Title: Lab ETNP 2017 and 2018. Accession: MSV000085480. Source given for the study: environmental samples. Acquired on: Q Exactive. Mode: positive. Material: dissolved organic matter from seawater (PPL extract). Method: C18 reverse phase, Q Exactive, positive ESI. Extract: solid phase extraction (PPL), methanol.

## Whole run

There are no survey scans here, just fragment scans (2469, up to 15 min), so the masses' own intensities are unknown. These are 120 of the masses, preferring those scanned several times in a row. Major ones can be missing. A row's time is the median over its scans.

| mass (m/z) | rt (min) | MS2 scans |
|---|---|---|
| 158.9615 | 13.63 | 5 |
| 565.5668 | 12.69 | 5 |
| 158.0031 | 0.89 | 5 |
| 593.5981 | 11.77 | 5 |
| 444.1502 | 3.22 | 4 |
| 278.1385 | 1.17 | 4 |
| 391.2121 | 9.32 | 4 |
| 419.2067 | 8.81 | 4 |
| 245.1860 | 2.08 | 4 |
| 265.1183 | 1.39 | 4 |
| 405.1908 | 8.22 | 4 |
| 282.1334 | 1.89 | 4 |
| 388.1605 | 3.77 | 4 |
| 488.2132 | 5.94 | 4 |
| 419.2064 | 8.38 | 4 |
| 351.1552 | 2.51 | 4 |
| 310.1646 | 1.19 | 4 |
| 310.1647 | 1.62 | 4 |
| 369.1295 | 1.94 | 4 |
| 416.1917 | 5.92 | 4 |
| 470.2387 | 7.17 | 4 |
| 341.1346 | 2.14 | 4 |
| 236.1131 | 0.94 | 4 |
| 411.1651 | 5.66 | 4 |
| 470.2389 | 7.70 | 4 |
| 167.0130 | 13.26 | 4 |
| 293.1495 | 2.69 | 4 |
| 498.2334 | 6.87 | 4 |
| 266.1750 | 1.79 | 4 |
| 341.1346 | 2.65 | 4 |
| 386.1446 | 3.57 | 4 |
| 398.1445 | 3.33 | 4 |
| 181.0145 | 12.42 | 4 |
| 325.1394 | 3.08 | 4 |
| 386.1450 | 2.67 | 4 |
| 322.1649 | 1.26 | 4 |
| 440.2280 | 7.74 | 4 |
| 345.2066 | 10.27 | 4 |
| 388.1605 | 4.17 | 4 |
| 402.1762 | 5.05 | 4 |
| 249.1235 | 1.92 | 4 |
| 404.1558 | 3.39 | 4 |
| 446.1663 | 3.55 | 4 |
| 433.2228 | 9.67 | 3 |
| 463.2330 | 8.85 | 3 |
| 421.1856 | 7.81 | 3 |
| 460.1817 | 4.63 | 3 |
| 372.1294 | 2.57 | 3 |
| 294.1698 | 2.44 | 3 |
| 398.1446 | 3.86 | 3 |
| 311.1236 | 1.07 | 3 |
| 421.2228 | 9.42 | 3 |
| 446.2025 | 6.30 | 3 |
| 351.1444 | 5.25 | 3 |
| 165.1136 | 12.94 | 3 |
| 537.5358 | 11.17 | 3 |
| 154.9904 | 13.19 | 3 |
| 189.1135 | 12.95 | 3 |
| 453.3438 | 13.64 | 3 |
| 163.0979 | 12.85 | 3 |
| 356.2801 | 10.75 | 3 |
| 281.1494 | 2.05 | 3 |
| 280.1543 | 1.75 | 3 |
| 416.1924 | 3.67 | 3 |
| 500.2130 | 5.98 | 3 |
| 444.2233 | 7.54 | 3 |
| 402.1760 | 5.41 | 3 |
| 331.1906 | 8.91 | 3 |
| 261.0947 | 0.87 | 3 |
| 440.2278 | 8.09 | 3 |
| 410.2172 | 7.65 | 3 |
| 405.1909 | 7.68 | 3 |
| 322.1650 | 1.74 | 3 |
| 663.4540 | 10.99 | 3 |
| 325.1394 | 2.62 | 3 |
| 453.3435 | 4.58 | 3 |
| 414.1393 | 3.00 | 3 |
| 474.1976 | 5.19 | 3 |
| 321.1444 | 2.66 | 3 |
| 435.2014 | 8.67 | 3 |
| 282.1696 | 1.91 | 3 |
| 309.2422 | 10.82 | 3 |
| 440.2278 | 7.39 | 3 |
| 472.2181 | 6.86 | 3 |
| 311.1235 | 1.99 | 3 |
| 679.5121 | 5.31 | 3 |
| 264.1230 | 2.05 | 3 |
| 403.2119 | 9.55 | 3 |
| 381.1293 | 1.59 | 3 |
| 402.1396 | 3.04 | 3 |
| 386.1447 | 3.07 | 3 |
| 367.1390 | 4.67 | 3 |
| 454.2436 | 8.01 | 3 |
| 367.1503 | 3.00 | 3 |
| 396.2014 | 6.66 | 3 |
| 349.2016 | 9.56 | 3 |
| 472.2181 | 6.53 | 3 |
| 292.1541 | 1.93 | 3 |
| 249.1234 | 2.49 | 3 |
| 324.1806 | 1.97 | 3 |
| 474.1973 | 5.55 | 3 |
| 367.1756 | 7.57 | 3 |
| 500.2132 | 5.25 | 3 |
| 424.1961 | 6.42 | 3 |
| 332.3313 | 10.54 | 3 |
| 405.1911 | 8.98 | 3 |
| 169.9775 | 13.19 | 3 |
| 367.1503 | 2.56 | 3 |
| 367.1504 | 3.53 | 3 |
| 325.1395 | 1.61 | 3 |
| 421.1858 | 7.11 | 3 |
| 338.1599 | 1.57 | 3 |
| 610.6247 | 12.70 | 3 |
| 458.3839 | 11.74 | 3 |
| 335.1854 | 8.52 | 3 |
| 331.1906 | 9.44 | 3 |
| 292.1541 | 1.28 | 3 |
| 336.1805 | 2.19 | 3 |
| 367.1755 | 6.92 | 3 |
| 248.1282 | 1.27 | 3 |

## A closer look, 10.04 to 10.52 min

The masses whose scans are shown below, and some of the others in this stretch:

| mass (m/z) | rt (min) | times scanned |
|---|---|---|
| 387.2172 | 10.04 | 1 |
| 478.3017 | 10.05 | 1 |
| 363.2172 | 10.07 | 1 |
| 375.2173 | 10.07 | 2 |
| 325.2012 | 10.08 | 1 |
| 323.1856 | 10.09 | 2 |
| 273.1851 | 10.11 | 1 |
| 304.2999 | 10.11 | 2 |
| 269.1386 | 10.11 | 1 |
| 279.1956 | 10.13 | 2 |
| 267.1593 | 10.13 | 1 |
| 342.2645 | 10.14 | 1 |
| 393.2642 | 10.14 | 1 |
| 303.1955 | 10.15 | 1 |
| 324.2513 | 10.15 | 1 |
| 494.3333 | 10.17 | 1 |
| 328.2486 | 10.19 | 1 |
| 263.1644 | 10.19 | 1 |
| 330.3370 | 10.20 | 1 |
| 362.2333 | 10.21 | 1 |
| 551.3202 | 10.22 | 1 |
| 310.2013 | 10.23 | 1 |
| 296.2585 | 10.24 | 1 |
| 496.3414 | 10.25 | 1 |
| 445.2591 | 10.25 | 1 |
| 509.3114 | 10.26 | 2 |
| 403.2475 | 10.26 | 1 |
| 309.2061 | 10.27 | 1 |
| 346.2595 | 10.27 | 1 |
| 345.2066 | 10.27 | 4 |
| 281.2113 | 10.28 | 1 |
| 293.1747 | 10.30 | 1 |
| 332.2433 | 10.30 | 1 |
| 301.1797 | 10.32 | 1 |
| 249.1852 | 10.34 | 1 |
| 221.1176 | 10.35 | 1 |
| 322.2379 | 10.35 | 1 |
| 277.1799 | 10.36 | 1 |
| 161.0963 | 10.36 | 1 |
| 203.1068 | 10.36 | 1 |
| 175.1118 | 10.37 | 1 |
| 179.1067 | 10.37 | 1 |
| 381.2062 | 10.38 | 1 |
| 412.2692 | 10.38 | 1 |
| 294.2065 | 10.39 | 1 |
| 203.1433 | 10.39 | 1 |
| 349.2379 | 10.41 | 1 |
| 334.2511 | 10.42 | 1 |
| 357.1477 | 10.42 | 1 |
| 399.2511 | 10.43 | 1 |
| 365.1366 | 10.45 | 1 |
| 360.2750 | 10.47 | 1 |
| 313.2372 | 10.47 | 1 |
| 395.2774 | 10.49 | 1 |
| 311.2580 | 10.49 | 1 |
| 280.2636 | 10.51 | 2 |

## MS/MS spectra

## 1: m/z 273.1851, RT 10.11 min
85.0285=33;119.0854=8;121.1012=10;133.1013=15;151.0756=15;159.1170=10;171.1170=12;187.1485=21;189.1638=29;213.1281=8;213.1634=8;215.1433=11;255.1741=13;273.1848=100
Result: Peaks explained: 189.1638 C14H21+, 187.1485 C14H19+, 151.0756 C9H11O2+, 85.0285 C4H5O2+. Ion formula C18H25O2+; adduct and structure open. Estimated probability 0.99.

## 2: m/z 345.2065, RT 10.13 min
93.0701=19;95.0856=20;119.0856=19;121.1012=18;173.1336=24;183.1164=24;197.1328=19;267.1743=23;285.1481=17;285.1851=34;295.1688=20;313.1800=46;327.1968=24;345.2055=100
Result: Assigned product ions: 313.1800 C20H25O3+, 285.1851 C19H25O2+. Ion formula C21H29O4+; adduct and structure open. Estimated probability 1.00.

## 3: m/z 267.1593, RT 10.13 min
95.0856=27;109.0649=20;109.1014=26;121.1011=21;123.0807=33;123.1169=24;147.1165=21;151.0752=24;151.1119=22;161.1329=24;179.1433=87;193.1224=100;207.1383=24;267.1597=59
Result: Assigned ions: 193.1224 C12H17O2+, 179.1433 C12H19O+. Ion formula C15H23O4+; adduct and structure open. Estimated probability 1.00.

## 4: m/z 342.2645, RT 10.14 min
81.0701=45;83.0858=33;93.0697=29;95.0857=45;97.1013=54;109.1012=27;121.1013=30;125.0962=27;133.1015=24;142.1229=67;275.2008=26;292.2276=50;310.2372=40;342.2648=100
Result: Assigned ions: 292.2276 C18H30NO2+, 142.1229 C8H16NO+, 97.1013 C7H13+, 81.0701 C6H9+. Ion formula C19H36NO4+; adduct and structure open. Estimated probability 0.99.

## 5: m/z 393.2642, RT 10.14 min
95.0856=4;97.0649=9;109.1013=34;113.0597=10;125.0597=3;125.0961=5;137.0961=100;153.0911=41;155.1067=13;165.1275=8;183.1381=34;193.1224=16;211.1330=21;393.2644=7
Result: Assigned ions: 183.1381 C11H19O2+, 153.0911 C9H13O2+, 137.0961 C9H13O+, 109.1013 C8H13+. Ion formula C23H37O5+; adduct and structure open. Estimated probability 0.99.

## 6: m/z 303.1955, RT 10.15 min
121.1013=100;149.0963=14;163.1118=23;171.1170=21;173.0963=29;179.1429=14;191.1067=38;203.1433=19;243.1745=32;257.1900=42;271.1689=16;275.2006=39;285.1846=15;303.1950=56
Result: Fragment formulas: 275.2006 C18H27O2+, 257.1900 C18H25O+, 191.1067 C12H15O2+, 121.1013 C9H13+. Ion formula C19H27O3+; adduct and structure open. Estimated probability 0.99.

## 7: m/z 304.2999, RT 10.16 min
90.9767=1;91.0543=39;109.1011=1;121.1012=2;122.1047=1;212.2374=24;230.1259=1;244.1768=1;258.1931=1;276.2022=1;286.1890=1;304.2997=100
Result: Peaks explained: 212.2374 C14H30N+, 121.1012 C9H13+, 91.0543 C7H7+. [M]+ of C21H38N: Benzododecinium, CCCCCCCCCCCC[N+](C)(C)Cc1ccccc1, or an isomer much like it. Estimated probability 0.97.

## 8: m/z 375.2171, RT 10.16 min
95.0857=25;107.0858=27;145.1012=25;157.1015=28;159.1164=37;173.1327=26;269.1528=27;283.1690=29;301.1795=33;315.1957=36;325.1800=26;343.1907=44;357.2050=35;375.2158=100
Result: Peaks explained: 343.1907 C21H27O4+, 159.1164 C12H15+. Ion formula C22H31O5+; adduct and structure open. Estimated probability 1.00.

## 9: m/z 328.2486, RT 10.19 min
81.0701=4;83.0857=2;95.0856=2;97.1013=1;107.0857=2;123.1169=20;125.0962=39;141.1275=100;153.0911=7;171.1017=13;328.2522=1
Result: Peaks explained: 141.1275 C9H17O+, 125.0962 C8H13O+. C18H34NO4+; most likely C18H30O4 as [M+NH4]+. No structure assigned. Estimated probability 0.96.

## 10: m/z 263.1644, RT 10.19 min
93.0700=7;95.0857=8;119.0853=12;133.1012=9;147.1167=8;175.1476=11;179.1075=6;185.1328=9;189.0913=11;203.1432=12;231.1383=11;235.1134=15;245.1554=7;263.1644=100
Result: Fragment formulas: 203.1432 C14H19O+, 189.0913 C12H13O2+, 119.0853 C9H11+. Ion formula C16H23O3+; adduct and structure open. Estimated probability 1.00.

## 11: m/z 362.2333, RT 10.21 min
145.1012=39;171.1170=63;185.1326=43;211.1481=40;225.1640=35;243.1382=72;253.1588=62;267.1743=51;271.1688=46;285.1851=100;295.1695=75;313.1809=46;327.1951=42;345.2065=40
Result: Assigned product ions: 295.1695 C20H23O2+, 285.1851 C19H25O2+. C21H32NO4+; most likely C21H28O4 as [M+NH4]+. No structure assigned. Estimated probability 0.97.

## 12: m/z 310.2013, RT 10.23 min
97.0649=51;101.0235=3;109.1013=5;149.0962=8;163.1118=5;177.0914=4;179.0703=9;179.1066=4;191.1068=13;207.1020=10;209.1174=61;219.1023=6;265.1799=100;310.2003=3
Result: Fragments: 265.1799 C16H25O3+, 209.1174 C12H17O3+, 207.1020 C12H15O3+, 191.1068 C12H15O2+, 179.0703 C10H11O3+, 97.0649 C6H9O+. Ion formula C17H28NO4+; adduct and structure open. Estimated probability 0.99.

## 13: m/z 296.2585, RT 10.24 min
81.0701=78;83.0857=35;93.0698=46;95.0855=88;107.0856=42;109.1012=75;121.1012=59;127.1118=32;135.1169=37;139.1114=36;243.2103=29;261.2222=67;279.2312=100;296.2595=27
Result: Assigned product ions: 279.2312 C18H31O2+, 261.2222 C18H29O+, 121.1012 C9H13+, 109.1012 C8H13+, 95.0855 C7H11+, 81.0701 C6H9+. Ion formula C18H34NO2+; adduct and structure open. Estimated probability 1.00.

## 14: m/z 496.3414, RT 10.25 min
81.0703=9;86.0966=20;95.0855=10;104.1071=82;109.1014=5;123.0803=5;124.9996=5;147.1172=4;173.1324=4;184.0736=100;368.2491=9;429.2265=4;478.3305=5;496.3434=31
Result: Fragments: 184.0736 C5H15NO4P+, 104.1071 C5H14NO+, 95.0855 C7H11+, 86.0966 C5H12N+. Level 3: LPC 16:0 | C24H50NO7P | [M+H]+.

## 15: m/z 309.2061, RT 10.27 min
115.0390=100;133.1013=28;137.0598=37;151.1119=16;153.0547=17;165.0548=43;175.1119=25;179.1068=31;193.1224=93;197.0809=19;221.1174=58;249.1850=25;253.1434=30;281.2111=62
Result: Assigned product ions: 281.2111 C17H29O3+, 193.1224 C12H17O2+, 115.0390 C5H7O3+. Ion formula C18H29O4+; adduct and structure open. Estimated probability 1.00.

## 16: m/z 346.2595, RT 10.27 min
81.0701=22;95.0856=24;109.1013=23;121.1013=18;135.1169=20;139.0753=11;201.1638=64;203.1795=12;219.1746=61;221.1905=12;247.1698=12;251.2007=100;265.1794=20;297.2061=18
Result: Assigned product ions: 251.2007 C16H27O2+, 219.1746 C15H23O+, 201.1638 C15H21+. Ion formula C18H36NO5+; adduct and structure open. Estimated probability 1.00.

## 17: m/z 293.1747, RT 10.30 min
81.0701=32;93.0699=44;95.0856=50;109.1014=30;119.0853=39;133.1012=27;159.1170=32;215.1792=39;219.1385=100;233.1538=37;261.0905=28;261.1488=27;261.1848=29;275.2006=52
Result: Fragments: 219.1385 C14H19O2+, 119.0853 C9H11+, 95.0856 C7H11+, 93.0699 C7H9+. Ion formula C17H25O4+; adduct and structure open. Estimated probability 1.00.

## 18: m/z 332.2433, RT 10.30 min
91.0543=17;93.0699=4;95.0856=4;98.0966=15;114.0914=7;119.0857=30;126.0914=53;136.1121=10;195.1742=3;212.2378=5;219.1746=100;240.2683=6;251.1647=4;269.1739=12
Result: Ion formula C17H34NO5+; adduct and structure open. Estimated probability 0.96.

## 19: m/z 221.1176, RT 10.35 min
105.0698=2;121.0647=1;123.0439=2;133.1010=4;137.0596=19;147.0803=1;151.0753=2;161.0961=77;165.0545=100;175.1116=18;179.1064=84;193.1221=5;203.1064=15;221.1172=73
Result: Fragments: 179.1064 C11H15O2+, 165.0545 C9H9O3+, 161.0961 C11H13O+. Ion formula C13H17O3+; adduct and structure open. Estimated probability 1.00.

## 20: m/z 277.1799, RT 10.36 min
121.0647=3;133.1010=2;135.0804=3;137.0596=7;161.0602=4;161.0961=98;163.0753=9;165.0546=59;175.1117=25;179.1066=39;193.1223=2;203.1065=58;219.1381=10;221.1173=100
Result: Assigned ions: 221.1173 C13H17O3+, 165.0546 C9H9O3+, 161.0961 C11H13O+. Ion formula C17H25O3+; adduct and structure open. Estimated probability 1.00.
Structure candidates for C17H24O3 [M+H]+, most likely first:
CC(C)(C)C1=CC(=CC(=O)CO)C=C(C(C)(C)C)C1=O (10%)
something else (90%)

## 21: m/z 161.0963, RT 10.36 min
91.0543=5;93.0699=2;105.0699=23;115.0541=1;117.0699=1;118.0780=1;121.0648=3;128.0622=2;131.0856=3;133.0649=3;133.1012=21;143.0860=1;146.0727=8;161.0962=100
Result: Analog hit: 4-Phenyl-3-buten-2-one | CC(=O)C=Cc1ccccc1 | [M+H]+ | delta +14.0157 | +CH2. Formula C11H12O, [M+H]+. Likely change: one more CH2 (methylated form or homolog). The scaffold is a hypothesis.

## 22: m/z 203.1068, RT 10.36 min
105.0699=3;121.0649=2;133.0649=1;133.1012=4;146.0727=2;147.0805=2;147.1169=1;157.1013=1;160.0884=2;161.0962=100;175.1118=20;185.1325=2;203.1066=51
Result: Assigned ions: 175.1118 C12H15O+, 161.0962 C11H13O+. Ion formula C13H15O2+; adduct and structure open. Estimated probability 1.00.

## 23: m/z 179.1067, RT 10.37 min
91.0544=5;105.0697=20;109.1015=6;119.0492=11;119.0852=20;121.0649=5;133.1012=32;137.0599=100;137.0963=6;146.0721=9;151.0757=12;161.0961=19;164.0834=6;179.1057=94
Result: Assigned product ions: 137.0599 C8H9O2+, 133.1012 C10H13+, 119.0852 C9H11+, 105.0697 C8H9+. Ion formula C11H15O2+; adduct and structure open. Estimated probability 1.00.

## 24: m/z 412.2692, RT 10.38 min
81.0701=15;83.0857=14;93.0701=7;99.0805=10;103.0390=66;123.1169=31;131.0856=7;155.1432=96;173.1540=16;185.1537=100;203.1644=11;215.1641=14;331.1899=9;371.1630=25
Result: Fragments: 185.1537 C11H21O2+, 155.1432 C10H19O+, 103.0390 C4H7O3+. C22H38NO6+; most likely C22H34O6 as [M+NH4]+. No structure assigned. Estimated probability 0.85.

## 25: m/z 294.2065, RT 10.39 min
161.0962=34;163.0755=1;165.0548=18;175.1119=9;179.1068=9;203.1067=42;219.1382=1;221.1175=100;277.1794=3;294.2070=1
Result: Assigned product ions: 221.1175 C13H17O3+, 175.1119 C12H15O+, 165.0548 C9H9O3+, 161.0962 C11H13O+. Ion formula C17H28NO3+; adduct and structure open. Estimated probability 1.00. Likely class: Benzene and substituted derivatives.

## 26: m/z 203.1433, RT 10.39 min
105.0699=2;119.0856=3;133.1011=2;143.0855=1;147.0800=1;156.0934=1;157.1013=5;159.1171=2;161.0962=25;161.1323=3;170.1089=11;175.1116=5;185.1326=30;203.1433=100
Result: Peaks explained: 185.1326 C14H17+, 161.0962 C11H13O+, 157.1013 C12H13+. Ion formula C14H19O+; adduct and structure open. Estimated probability 1.00.

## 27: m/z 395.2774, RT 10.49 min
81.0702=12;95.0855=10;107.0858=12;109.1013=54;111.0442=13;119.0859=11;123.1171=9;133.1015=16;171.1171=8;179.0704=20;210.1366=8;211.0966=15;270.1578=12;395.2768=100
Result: Low-mass fragments fit 133.1015 C10H13+, 111.0442 C6H7O2+, 109.1013 C8H13+, 107.0858 C8H11+, 81.0702 C6H9+.

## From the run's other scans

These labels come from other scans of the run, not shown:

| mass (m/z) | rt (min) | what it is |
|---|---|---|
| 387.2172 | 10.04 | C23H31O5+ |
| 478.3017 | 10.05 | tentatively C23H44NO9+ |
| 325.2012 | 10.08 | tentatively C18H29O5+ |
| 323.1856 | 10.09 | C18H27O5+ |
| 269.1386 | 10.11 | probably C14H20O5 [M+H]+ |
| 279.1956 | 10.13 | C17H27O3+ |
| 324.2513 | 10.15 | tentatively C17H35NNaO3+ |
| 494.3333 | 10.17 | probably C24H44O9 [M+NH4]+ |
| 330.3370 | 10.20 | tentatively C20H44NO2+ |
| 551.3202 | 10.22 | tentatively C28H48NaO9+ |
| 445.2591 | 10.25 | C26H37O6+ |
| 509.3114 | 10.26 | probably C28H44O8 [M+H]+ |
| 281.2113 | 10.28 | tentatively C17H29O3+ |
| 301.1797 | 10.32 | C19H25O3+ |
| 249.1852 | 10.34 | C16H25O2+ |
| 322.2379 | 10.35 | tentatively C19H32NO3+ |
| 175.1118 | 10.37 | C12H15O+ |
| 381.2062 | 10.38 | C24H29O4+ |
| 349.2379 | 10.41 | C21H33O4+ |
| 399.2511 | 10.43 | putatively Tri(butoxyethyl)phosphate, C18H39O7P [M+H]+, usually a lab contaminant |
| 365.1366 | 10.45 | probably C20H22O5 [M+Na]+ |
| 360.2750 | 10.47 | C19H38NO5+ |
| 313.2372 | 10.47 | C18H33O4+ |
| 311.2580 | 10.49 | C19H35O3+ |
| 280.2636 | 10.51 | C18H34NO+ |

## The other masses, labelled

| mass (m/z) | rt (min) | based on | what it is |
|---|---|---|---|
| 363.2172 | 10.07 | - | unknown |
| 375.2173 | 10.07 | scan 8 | C22H31O5+ |
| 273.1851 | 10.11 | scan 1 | C18H25O2+ |
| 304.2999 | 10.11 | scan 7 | Benzododecinium or an isomer, C21H38N [M]+, usually a lab contaminant |
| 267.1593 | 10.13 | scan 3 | C15H23O4+ |
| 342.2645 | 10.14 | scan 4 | C19H36NO4+ |
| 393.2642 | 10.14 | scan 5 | C23H37O5+ |
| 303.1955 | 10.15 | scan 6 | C19H27O3+ |
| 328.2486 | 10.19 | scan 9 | probably C18H30O4 [M+NH4]+ |
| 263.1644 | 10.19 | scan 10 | C16H23O3+ |
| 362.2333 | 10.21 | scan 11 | probably C21H28O4 [M+NH4]+ |
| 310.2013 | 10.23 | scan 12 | C17H28NO4+ |
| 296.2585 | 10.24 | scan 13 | C18H34NO2+ |
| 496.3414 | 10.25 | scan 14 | LPC 16:0, C24H50NO7P [M+H]+ |
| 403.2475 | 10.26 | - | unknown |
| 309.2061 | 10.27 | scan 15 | C18H29O4+ |
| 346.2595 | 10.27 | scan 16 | C18H36NO5+ |
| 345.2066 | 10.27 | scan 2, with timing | probably [M+H]+ of the molecule that gives 362.2333 (C21H28O4) |
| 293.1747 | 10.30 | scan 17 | C17H25O4+ |
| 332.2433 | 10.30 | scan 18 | C17H34NO5+ |
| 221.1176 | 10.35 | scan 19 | C13H17O3+ |
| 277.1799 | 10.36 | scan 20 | C17H25O3+ |
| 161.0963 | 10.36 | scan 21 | probably C11H12O [M+H]+ |
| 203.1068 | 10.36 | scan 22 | C13H15O2+ |
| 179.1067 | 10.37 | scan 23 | C11H15O2+ |
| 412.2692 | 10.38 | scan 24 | probably C22H34O6 [M+NH4]+ |
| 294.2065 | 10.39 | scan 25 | C17H28NO3+ |
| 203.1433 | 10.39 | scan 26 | C14H19O+ |
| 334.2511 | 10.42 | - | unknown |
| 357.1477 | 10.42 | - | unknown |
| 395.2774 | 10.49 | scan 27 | unknown |

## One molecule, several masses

- At 10.21 min, 2 masses probably come from one molecule, C21H28O4: 362.2333 [M+NH4]+ and 345.2066 [M+H]+.